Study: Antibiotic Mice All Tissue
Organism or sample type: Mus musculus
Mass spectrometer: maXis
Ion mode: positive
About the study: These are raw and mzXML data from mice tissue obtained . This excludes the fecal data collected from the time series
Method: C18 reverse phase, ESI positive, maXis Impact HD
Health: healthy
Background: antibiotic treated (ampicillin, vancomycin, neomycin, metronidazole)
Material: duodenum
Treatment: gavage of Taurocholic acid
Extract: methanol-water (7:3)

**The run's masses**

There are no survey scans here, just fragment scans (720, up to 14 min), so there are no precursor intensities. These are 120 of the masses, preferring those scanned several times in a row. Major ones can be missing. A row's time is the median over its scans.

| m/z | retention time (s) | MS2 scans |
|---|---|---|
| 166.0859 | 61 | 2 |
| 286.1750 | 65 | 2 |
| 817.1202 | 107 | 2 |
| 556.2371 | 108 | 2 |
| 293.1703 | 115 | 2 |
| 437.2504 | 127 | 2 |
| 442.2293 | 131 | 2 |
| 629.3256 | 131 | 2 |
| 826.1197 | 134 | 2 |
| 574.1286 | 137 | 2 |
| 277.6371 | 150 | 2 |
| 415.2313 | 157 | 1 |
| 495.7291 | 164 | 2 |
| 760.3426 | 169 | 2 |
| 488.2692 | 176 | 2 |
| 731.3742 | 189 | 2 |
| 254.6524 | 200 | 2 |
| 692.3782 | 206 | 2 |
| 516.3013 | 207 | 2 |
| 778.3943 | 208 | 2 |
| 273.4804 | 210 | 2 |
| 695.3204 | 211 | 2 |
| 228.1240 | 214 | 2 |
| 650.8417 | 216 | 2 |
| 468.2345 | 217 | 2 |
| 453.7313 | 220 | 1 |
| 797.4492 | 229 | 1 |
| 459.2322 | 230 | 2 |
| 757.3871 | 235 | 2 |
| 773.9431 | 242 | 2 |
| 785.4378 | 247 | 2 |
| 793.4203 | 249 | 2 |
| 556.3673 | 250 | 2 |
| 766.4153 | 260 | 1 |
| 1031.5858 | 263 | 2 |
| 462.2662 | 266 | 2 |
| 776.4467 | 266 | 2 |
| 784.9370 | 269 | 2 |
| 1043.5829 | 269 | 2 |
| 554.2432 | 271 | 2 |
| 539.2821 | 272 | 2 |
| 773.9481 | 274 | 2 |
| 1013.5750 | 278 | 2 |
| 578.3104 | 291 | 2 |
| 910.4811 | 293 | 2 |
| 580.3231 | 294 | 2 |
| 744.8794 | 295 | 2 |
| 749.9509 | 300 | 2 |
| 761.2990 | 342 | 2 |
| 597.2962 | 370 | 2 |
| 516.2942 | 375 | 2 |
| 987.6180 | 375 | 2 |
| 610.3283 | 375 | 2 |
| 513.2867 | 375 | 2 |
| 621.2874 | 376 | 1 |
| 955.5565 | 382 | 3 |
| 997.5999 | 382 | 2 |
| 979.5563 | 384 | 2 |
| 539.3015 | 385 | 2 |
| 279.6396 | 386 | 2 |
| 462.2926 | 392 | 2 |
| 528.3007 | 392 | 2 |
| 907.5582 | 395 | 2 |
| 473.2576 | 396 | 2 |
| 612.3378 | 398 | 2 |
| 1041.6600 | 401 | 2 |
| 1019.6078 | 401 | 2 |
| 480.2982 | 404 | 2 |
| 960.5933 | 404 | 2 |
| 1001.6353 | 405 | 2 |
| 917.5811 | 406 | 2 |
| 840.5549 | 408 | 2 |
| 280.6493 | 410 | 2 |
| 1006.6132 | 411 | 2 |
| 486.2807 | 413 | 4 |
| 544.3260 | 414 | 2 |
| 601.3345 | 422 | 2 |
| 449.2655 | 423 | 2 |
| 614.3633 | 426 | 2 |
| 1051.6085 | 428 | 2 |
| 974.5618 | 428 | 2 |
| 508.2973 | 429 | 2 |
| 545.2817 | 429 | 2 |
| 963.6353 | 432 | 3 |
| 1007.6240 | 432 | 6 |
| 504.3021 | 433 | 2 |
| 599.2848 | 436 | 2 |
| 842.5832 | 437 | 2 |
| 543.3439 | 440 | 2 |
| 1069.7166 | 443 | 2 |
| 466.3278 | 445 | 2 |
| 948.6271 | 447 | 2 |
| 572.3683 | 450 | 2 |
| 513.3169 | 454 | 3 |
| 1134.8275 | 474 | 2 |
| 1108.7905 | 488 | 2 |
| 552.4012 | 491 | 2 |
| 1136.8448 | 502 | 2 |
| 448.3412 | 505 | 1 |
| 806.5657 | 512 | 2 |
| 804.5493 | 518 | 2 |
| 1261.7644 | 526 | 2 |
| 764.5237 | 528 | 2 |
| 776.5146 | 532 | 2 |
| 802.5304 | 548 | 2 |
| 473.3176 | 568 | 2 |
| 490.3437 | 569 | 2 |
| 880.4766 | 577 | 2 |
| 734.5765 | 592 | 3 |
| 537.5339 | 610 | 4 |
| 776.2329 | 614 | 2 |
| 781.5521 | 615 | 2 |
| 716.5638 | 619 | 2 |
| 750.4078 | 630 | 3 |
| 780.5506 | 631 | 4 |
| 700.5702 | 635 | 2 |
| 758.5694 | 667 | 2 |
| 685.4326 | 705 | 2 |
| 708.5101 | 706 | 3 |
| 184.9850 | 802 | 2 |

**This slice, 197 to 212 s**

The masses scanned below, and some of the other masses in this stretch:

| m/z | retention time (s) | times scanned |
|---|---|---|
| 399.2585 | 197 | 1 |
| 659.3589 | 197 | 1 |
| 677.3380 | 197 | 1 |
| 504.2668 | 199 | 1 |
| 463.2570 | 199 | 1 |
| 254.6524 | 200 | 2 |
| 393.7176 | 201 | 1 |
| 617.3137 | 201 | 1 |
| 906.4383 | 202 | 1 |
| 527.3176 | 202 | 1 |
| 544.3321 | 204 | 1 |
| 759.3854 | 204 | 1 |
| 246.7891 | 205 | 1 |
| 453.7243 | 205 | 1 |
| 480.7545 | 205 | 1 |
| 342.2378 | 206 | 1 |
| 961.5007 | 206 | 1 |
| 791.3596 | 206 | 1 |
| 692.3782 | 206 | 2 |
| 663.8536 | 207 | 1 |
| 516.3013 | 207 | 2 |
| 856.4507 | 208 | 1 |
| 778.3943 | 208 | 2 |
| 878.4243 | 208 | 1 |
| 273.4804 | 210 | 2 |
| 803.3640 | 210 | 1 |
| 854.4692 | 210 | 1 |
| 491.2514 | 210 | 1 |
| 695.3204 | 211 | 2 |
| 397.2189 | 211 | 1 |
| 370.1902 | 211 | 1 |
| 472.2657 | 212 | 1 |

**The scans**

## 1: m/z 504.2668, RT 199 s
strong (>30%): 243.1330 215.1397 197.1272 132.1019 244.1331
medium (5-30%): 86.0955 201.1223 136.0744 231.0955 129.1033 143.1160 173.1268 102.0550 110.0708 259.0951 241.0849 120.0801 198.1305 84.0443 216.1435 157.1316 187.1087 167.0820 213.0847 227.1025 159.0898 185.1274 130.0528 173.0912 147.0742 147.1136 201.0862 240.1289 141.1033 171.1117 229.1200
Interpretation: Small ions: 173.0912 C7H13N2O3+, 132.1019 C6H14NO2+, 120.0801 C8H10N+, 102.0550 C4H8NO2+, 86.0955 C5H12N+, 84.0443 C4H6NO+.

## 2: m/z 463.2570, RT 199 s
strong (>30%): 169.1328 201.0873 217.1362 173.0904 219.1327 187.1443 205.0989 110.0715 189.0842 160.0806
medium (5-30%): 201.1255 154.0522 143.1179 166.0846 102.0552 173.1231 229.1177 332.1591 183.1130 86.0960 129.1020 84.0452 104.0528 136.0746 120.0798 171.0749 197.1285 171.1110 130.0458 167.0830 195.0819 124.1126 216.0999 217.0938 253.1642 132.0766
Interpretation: Ion formula probably C20H39N4O6S+. This spectrum alone may not be enough to confirm it.
Assigned peaks: 229.1177 C10H17N2O4+; 219.1327 C9H19N2O4+; 217.1362 C10H21N2OS+; 205.0989 C8H17N2O2S+; 201.0873 C8H13N2O4+; 197.1285 C10H17N2O2+; 187.1443 C9H19N2O2+; 183.1130 C9H15N2O2+; 173.0904 C7H13N2O3+; 171.0749 C7H11N2O3+; 169.1328 C9H17N2O+; 166.0846 C7H10N4O+•; 154.0522 C4H12NO3S+; 143.1179 C7H15N2O+; 136.0746 C8H10NO+; 132.0766 C4H10N3O2+; 129.1020 C6H13N2O+; 124.1126 C8H14N+; 120.0798 C8H10N+; 110.0715 C5H8N3+; 104.0528 C4H10NS+; 102.0552 C4H8NO2+; 86.0960 C5H12N+; 84.0452 C4H6NO+

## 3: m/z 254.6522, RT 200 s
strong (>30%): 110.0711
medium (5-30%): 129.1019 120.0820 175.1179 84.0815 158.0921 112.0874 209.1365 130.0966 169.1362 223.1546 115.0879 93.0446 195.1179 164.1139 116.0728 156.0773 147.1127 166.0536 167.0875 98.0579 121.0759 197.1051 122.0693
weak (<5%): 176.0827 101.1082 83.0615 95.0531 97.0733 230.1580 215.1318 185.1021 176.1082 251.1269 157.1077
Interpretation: No confident match or formula.

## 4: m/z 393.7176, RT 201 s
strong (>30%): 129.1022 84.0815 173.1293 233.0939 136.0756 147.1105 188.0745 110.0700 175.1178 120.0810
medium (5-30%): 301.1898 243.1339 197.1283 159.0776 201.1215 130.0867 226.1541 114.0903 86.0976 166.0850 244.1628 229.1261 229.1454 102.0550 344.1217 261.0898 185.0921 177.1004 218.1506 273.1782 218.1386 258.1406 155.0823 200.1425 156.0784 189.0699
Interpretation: Small ions: 130.0867 C6H12NO2+, 120.0810 C8H10N+, 102.0550 C4H8NO2+, 84.0815 C5H10N+.

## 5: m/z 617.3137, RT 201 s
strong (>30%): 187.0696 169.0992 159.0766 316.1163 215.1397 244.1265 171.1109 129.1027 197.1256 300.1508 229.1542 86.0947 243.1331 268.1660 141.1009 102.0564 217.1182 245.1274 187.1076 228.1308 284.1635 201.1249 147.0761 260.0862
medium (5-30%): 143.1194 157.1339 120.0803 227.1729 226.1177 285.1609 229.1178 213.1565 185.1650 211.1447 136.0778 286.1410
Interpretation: Ion formula probably C26H45N6O11+. This spectrum alone may not be enough to confirm it.
Assigned peaks: 300.1508 C8H22N5O7+; 285.1609 C17H21N2O2+; 284.1635 C18H22NO2+; 260.0862 C9H14N3O6+; 245.1274 C14H17N2O2+; 244.1265 C8H16N6O3+•; 229.1542 C11H21N2O3+; 228.1308 C5H18N5O5+; 226.1177 C10H16N3O3+; 215.1397 C10H19N2O3+; 211.1447 C11H19N2O2+; 201.1249 C12H15N3+•; 197.1256 C8H15N5O+•; 187.1076 C8H15N2O3+; 185.1650 C10H21N2O+; 159.0766 C6H11N2O3+; 157.1339 C8H17N2O+; 147.0761 C5H11N2O3+; 141.1009 C7H13N2O+; 129.1027 C6H13N2O+; 120.0803 C8H10N+

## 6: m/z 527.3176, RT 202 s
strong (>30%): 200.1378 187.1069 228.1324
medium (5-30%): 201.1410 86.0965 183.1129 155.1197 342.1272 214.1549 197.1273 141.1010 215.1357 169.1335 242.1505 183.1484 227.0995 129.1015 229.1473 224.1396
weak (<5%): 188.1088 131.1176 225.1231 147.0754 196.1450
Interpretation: Ion formula probably C24H43N6O7+.
Assigned peaks: 225.1231 C11H17N2O3+; 224.1396 C11H18N3O2+; 214.1549 C10H20N3O2+; 200.1378 C9H18N3O2+; 197.1273 C10H17N2O2+; 187.1069 C8H15N2O3+; 183.1484 C10H19N2O+; 183.1129 C9H15N2O2+; 169.1335 C9H17N2O+; 147.0754 C5H11N2O3+; 141.1010 C7H13N2O+; 131.1176 C6H15N2O+; 129.1015 C6H13N2O+; 86.0965 C5H12N+

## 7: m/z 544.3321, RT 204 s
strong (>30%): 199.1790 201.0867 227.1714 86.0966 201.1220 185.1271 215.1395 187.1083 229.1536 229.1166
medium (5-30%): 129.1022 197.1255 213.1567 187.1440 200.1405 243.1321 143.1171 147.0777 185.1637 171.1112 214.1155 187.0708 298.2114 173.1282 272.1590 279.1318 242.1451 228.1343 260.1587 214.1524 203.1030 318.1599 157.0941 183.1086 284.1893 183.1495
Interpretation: Ion formula probably C25H46N5O8+.
Assigned peaks: 318.1599 C8H24N5O8+; 298.2114 C15H28N3O3+; 284.1893 C18H24N2O+•; 272.1590 C12H22N3O4+; 260.1587 C11H22N3O4+; 242.1451 C6H20N5O5+; 229.1536 C11H21N2O3+; 229.1166 C10H17N2O4+; 228.1343 C10H18N3O3+; 215.1395 C10H19N2O3+; 203.1030 C8H15N2O4+; 201.1220 C9H17N2O3+; 201.0867 C8H13N2O4+; 199.1790 C11H23N2O+; 197.1255 C8H15N5O+•; 187.1440 C9H19N2O2+; 187.1083 C8H15N2O3+; 187.0708 C7H11N2O4+; 185.1637 C10H21N2O+; 185.1271 C9H17N2O2+; 183.1495 C10H19N2O+; 183.1086 C4H15N4O4+; 173.1282 C8H17N2O2+; 147.0777 C8H9N3+•; 143.1171 C7H15N2O+; 129.1022 C6H13N2O+; 86.0966 C5H12N+

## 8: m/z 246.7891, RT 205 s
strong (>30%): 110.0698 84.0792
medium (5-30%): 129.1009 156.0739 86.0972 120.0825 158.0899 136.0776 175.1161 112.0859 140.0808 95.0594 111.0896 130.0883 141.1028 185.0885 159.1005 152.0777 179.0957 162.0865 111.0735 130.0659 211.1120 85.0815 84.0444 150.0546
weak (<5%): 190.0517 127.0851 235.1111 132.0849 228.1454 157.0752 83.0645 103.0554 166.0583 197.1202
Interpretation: No confident match or formula.

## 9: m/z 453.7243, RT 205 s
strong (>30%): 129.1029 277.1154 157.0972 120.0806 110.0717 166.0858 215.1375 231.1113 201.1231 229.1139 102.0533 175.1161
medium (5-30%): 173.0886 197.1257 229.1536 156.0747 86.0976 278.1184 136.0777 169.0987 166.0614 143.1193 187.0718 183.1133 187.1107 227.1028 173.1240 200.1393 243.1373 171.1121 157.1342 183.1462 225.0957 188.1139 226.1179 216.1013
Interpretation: Small ions: 157.1342 C8H17N2O+, 129.1029 C6H13N2O+, 120.0806 C8H10N+.

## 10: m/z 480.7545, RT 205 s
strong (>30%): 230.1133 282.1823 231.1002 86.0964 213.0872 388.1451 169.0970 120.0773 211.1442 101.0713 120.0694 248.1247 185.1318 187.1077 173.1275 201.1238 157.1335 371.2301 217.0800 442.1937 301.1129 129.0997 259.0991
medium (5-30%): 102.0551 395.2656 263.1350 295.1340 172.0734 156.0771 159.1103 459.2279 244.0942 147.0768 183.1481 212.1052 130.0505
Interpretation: Small ions: 102.0551 C4H8NO2+, 101.0713 C4H9N2O+, 86.0964 C5H12N+.

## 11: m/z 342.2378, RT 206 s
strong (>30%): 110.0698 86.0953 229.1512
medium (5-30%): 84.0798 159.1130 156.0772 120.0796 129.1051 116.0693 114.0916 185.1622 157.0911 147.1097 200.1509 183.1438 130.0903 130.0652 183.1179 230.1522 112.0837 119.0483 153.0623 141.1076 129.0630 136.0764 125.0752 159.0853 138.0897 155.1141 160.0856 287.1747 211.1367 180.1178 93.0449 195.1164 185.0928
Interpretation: Composition C17H32N3O4+; not identified further. A better scan would help confirm this.

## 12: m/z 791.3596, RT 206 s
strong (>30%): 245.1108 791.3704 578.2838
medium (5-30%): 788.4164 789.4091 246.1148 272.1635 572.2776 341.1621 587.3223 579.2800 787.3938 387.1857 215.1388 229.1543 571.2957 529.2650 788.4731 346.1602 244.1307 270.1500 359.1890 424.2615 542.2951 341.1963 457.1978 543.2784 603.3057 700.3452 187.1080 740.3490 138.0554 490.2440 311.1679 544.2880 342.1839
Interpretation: Small ions: 138.0554 C7H8NO2+.

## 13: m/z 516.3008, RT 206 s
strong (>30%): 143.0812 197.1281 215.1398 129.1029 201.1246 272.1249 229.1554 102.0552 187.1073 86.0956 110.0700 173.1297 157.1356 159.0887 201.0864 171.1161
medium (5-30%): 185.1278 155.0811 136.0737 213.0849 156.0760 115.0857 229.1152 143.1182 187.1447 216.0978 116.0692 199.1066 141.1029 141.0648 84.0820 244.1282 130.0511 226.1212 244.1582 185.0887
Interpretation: Likely formula C23H41N5O8 ([M+H]+, ion C23H42N5O8+). A better scan would help confirm this.
Assigned peaks: 244.1282 C10H18N3O4+; 229.1554 C11H21N2O3+; 229.1152 C5H17N4O6+; 226.1212 C15H16NO+; 216.0978 C8H14N3O4+; 215.1398 C10H19N2O3+; 201.1246 C12H15N3+•; 201.0864 C8H13N2O4+; 199.1066 C9H15N2O3+; 197.1281 C10H17N2O2+; 187.1447 C9H19N2O2+; 187.1073 C8H15N2O3+; 185.1278 C9H17N2O2+; 171.1161 C13H15+; 156.0760 C6H10N3O2+; 155.0811 C7H11N2O2+; 143.1182 C7H15N2O+; 143.0812 C6H11N2O2+; 141.1029 C7H13N2O+; 141.0648 C6H9N2O2+; 130.0511 C8H6N2+•; 129.1029 C6H13N2O+; 115.0857 C5H11N2O+; 110.0700 C5H8N3+; 102.0552 C4H8NO2+; 86.0956 C5H12N+

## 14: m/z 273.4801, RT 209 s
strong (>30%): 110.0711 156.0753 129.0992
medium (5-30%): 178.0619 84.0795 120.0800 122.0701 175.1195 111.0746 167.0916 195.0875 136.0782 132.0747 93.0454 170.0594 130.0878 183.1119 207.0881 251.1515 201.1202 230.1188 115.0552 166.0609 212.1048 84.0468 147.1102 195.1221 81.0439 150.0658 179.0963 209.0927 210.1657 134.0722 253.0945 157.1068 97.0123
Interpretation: No confident match or formula.

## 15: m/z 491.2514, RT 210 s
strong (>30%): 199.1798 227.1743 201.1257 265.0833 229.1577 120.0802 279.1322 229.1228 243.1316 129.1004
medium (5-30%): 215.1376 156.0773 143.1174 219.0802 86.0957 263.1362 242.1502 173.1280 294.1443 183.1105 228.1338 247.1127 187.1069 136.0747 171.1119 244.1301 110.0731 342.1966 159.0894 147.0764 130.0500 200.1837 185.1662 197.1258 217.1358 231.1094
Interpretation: Small ions: 130.0500 C5H8NO3+, 120.0802 C8H10N+, 86.0957 C5H12N+.

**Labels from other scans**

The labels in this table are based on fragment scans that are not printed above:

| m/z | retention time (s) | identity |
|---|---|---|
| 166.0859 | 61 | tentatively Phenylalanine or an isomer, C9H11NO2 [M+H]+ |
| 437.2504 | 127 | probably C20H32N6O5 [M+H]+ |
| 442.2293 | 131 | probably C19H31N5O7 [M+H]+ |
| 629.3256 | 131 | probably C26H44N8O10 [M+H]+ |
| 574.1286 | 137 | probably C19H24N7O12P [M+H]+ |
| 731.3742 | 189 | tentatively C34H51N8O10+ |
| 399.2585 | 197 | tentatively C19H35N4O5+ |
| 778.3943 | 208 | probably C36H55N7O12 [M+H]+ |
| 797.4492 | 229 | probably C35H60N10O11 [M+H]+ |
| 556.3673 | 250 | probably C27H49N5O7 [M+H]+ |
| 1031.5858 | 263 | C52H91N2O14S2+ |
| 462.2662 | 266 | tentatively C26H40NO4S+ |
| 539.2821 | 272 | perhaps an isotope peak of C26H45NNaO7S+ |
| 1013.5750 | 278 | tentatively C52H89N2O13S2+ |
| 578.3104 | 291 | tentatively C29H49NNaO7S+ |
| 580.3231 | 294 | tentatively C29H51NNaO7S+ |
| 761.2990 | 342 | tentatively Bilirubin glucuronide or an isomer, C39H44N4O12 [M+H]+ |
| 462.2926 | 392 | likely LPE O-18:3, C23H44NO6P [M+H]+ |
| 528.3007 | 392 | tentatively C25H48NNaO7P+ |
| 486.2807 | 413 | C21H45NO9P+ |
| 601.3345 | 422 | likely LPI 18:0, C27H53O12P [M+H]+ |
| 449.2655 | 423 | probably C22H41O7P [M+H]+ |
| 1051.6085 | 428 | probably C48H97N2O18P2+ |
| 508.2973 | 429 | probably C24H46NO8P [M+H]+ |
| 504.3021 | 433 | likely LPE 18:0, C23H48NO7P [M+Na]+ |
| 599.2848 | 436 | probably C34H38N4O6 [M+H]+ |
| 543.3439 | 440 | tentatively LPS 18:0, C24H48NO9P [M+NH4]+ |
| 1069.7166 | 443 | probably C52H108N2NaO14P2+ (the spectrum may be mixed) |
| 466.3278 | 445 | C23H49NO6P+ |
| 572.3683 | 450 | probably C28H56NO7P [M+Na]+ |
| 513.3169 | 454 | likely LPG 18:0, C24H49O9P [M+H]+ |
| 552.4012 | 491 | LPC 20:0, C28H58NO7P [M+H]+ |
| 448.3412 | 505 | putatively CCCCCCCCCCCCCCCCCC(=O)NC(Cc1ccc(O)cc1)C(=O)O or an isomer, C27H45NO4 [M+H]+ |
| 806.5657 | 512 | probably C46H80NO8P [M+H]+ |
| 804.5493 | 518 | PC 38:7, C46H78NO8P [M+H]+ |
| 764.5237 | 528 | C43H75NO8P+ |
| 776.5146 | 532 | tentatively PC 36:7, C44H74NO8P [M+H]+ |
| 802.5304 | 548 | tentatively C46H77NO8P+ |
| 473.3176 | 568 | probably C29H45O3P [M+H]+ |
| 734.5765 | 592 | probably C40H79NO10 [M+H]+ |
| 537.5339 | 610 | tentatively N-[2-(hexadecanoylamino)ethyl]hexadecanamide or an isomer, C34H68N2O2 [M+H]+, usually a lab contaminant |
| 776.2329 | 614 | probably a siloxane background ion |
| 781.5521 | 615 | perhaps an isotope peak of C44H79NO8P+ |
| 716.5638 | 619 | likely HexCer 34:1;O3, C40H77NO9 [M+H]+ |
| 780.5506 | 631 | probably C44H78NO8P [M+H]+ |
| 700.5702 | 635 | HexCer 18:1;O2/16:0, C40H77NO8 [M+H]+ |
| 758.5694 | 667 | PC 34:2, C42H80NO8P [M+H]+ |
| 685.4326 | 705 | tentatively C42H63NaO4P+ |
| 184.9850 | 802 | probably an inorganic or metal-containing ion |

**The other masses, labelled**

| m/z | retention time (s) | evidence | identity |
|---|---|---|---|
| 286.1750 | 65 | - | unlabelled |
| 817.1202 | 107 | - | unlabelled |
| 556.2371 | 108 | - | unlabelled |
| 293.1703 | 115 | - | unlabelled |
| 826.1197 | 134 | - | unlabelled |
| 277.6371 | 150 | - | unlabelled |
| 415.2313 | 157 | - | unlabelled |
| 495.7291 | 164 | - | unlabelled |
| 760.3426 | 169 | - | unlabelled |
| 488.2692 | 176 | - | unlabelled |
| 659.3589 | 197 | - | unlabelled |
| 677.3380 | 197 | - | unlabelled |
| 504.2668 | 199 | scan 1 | unlabelled |
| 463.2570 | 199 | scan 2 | tentatively C20H39N4O6S+ |
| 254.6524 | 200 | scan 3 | unlabelled |
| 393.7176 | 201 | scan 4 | unlabelled |
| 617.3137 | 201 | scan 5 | tentatively C26H45N6O11+ |
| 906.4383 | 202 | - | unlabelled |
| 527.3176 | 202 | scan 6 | tentatively C24H43N6O7+ |
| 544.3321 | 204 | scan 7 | tentatively C25H46N5O8+ |
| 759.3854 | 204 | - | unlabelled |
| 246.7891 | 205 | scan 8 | unlabelled |
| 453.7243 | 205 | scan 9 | unlabelled |
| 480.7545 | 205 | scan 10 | unlabelled |
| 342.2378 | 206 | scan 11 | probably C17H32N3O4+ |
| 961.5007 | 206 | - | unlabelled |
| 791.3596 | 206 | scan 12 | unlabelled |
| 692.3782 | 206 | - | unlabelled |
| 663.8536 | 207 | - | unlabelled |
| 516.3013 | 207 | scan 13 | probably C23H41N5O8 [M+H]+ |
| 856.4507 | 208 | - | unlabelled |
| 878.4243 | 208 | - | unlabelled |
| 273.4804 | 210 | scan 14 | unlabelled |
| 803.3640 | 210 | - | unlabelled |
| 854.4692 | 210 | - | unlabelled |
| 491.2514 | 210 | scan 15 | unlabelled |
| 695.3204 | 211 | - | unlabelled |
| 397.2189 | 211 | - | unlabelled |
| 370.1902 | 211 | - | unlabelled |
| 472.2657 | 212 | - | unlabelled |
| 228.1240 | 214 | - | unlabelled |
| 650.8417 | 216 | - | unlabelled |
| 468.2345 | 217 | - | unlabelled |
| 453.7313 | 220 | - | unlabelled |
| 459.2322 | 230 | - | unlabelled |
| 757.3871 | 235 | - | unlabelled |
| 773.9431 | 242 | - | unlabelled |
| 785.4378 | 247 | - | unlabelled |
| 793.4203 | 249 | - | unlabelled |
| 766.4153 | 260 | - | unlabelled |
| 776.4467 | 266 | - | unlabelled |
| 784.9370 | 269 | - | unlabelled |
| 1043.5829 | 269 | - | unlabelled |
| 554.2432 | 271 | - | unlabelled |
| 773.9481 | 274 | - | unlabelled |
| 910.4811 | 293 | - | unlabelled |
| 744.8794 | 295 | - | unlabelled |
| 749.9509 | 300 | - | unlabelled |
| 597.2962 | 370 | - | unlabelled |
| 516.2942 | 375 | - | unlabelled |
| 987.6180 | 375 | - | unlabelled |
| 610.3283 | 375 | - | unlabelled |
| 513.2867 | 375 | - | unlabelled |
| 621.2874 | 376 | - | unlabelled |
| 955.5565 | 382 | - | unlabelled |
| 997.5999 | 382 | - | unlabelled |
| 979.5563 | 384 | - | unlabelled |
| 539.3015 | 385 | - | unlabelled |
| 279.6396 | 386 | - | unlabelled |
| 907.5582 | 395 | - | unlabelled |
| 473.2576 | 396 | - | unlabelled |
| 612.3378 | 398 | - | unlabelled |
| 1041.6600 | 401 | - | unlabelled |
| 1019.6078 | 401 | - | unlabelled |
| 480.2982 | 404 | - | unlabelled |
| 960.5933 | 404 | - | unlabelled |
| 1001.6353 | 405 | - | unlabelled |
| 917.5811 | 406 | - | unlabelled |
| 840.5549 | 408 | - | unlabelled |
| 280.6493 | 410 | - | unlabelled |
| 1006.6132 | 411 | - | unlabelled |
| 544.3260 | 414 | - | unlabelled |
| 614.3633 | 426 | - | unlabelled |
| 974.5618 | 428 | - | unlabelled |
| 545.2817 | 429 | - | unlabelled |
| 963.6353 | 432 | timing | probably [2M+H]+ of the molecule that gives 504.3021 (likely LPE 18:0) |
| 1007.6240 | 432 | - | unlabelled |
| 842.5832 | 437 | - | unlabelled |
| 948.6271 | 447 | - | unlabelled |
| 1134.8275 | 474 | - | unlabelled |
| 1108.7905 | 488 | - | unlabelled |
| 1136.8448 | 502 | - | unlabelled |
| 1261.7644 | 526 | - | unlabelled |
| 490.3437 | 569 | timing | probably [M+NH4]+ of the molecule that gives 473.3176 (C29H45O3P) |
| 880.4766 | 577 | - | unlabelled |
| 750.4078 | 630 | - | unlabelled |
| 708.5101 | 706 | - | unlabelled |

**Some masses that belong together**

- At 433 s, 2 masses probably come from one molecule, likely LPE 18:0 (C23H48NO7P): 504.3021 [M+Na]+ and 963.6353 [2M+H]+.
- At 568 s, 2 masses probably come from one molecule, C29H45O3P: 473.3176 [M+H]+ and 490.3437 [M+NH4]+.